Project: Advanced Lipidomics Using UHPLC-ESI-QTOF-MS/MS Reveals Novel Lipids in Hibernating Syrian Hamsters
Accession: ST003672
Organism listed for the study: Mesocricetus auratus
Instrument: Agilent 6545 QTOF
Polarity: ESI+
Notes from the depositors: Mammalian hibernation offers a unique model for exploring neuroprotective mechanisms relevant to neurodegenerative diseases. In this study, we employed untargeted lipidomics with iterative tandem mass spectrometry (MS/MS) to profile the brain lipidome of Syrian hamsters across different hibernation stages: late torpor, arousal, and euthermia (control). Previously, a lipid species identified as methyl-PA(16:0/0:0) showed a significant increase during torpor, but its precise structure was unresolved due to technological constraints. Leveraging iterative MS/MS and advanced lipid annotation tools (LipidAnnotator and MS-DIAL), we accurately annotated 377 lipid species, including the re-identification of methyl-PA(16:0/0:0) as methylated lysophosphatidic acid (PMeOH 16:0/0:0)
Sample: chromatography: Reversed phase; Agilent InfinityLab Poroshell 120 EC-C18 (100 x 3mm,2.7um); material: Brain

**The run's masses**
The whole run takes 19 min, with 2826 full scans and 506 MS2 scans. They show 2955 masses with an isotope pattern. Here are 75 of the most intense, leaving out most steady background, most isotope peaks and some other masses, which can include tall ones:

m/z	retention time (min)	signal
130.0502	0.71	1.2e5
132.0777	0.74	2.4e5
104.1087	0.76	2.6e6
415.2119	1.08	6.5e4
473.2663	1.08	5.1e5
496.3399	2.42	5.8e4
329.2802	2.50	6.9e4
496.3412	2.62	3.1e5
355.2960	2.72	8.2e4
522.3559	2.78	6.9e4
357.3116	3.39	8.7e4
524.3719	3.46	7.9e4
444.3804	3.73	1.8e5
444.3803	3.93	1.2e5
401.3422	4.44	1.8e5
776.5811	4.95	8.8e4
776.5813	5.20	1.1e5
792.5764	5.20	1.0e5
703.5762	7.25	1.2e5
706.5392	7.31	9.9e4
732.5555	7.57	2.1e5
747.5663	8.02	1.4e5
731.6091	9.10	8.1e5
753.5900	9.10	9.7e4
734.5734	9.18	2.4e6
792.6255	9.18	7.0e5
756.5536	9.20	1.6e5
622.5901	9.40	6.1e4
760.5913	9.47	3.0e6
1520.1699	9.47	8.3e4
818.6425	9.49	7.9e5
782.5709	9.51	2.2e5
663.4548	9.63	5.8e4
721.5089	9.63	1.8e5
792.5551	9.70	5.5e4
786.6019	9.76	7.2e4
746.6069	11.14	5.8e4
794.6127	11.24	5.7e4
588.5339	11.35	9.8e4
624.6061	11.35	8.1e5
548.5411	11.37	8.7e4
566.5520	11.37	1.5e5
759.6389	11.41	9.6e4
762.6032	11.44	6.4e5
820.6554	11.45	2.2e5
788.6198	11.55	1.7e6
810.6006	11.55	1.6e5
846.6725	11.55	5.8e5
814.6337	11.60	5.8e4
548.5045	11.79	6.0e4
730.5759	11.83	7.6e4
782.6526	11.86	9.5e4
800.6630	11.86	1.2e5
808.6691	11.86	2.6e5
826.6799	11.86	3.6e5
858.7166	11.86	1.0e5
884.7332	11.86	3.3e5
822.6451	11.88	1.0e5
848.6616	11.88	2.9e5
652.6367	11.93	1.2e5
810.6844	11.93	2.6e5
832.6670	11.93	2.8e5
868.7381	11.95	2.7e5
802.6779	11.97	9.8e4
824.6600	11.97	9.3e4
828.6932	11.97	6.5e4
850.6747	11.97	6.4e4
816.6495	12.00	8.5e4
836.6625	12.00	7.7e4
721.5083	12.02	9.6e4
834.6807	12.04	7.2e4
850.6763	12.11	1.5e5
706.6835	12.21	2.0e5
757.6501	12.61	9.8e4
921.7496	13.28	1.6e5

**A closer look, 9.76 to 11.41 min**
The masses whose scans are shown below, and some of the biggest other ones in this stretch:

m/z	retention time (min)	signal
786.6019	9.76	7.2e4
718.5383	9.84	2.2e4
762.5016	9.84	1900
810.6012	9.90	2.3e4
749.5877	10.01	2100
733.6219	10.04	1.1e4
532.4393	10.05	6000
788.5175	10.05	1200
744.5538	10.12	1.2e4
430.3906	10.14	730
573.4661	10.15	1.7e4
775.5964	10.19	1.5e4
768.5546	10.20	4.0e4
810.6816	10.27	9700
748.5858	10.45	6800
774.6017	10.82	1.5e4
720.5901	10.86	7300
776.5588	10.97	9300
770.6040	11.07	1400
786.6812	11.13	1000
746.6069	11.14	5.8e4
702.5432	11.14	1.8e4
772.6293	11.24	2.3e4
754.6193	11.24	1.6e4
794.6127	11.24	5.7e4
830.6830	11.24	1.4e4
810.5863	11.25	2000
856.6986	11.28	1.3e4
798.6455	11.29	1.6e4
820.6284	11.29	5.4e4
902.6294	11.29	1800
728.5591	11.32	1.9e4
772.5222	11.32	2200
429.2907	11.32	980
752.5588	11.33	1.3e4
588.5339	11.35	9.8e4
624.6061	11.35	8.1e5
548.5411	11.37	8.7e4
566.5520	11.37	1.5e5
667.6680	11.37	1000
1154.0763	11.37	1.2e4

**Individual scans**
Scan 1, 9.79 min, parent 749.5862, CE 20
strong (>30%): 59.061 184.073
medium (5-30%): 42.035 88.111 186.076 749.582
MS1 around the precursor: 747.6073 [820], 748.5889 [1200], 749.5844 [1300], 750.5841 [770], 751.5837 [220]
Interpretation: Ion formula probably C41H83NO8P+. What was isolated is the M+1 isotope of that ion.

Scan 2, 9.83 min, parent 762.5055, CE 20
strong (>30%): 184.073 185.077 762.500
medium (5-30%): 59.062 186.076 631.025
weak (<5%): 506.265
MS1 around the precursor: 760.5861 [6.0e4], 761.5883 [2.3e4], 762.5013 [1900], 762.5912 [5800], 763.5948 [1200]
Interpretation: Ion formula probably C41H74NNaO8P+. The spectrum may be mixed.
Peaks: 506.265 C25H42NNaO6P+; 762.500 C41H74NNaO8P+ precursor

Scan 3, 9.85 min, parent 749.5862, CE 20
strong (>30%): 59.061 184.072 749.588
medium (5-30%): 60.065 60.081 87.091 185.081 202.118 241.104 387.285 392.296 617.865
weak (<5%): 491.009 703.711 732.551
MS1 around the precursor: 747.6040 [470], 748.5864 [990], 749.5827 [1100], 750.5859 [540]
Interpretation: Ion formula probably C41H83NO8P+. What was isolated is the M+1 isotope of that ion.

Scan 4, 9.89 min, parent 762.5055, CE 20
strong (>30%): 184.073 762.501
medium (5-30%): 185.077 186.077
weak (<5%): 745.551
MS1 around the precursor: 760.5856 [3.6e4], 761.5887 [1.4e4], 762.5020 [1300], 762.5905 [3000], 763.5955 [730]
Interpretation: Ion formula probably C41H74NNaO8P+. Class: Glycerophospholipids. The spectrum may be mixed.
Peaks: 186.077 C8H12NO4+; 762.501 C41H74NNaO8P+ precursor

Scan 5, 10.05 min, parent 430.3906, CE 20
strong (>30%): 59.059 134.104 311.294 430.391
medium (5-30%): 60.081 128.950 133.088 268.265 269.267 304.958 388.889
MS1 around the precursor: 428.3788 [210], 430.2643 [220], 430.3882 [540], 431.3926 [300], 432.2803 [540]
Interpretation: By mass alone: 60.081 C3H10N+, 59.059 C2H7N2+. No formula scored well. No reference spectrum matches.

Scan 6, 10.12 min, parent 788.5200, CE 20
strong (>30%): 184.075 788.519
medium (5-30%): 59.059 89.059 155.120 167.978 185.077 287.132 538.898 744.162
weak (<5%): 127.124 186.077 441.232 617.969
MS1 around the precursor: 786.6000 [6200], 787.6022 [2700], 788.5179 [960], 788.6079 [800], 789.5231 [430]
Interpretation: By mass alone: 127.124 C7H15N2+, 89.059 C4H9O2+, 59.059 C2H7N2+. No formula scored well. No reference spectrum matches.

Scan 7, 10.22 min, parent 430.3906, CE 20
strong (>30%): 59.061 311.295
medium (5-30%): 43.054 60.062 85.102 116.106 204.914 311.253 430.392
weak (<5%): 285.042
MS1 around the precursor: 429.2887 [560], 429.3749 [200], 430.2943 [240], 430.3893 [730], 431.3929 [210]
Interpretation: By mass alone: 85.102 C6H13+, 59.061 C2H7N2+, 43.054 C3H7+. No formula scored well. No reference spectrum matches.

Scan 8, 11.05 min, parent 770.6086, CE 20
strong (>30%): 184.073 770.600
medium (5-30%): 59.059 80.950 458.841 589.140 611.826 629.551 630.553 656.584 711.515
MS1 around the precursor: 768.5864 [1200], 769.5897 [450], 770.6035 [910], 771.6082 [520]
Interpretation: [M+H]+ of PC O-36:3, C44H84NO7P (rule-based lipid annotation).
Peaks: 629.551 C41H73O4+; 630.553 C37H77NO4P+; 770.600 C44H85NO7P+ precursor

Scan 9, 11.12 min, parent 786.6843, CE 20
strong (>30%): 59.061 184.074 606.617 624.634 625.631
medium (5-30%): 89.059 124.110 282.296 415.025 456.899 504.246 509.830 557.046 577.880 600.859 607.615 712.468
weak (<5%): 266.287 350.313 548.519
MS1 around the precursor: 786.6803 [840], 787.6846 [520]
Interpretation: Losses from the precursor: C6H10O5 to 624.634, C6H12O6 to 606.617. By mass alone: 89.059 C4H9O2+, 59.061 C2H7N2+. No formula scored well. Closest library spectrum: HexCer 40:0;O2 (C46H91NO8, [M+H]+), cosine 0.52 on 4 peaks; too weak to name it.

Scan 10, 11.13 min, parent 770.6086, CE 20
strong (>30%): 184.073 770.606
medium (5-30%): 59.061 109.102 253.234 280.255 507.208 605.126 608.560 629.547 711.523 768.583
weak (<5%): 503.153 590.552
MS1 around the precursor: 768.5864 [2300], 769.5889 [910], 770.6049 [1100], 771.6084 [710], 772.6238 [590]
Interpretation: By mass alone: 109.102 C8H13+, 59.061 C2H7N2+. No formula scored well. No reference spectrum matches.

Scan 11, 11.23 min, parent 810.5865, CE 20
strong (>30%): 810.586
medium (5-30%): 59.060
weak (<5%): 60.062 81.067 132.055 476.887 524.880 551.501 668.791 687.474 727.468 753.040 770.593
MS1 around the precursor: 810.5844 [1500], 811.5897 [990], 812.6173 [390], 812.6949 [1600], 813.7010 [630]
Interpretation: Ion formula probably C44H85KNO9+. This ion alone may not settle the call.

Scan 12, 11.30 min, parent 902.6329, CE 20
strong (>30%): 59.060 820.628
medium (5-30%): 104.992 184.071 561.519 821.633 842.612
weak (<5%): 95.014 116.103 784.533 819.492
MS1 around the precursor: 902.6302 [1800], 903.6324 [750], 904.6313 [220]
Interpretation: Losses from the precursor: C2H4O2 to 842.612. By mass alone: 59.060 C2H7N2+. No formula scored well. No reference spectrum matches.

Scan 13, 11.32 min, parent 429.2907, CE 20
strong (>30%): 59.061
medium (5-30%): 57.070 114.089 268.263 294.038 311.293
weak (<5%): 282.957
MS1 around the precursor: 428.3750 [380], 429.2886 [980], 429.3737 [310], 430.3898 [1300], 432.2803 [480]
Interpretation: By mass alone: 59.061 C2H7N2+, 57.070 C4H9+. No formula scored well. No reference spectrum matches.

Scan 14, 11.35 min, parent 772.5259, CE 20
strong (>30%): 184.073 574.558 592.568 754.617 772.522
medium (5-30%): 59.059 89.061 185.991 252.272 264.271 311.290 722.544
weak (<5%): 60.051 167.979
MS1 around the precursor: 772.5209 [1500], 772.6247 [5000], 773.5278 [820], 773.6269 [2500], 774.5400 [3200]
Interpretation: By mass alone: 89.061 C4H9O2+, 59.059 C2H7N2+. No formula scored well. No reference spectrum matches. The spectrum may be mixed.

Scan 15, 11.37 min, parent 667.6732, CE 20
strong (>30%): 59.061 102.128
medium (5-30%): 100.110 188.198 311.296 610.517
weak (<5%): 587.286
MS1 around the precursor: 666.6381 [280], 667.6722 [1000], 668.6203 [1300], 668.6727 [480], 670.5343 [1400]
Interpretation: By mass alone: 102.128 C6H16N+, 59.061 C2H7N2+. Formula candidates: C42H87N2O3+ 0.39. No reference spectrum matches.

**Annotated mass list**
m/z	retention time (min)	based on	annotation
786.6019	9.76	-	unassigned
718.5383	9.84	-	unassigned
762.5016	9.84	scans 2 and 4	tentatively C41H74NNaO8P+ (the spectrum may be mixed)
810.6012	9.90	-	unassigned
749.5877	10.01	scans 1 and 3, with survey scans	probably an isotope peak of 748.5847
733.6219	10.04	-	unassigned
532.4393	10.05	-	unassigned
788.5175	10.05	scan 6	unassigned
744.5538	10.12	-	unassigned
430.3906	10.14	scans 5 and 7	unassigned
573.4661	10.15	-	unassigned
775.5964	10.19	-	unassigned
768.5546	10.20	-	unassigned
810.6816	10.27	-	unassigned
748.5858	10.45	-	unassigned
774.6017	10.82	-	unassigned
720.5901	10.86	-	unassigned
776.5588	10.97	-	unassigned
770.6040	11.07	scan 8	PC O-36:3, C44H84NO7P [M+H]+
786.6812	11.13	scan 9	unassigned
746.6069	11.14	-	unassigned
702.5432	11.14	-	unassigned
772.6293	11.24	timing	probably [M+H]+ of the molecule that gives 810.5863 (tentatively C44H85NO9)
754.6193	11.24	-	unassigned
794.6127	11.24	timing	probably [M+Na]+ of the molecule that gives 810.5863 (tentatively C44H85NO9)
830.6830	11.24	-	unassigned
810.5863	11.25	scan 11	tentatively C44H85KNO9+, which with 772.6293 and 794.6127 fits [M+K]+ of C44H85NO9
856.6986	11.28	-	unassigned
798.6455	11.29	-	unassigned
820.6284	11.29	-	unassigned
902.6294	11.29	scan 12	unassigned
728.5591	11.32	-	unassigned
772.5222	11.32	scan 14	unassigned
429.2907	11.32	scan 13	unassigned
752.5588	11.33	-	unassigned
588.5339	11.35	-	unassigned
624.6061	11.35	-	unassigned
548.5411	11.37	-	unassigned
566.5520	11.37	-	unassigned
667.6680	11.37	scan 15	unassigned
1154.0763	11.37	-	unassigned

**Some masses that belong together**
- At 11.25 min, 3 masses probably come from one molecule, C44H85NO9: 810.5863 [M+K]+, 772.6293 [M+H]+ and 794.6127 [M+Na]+.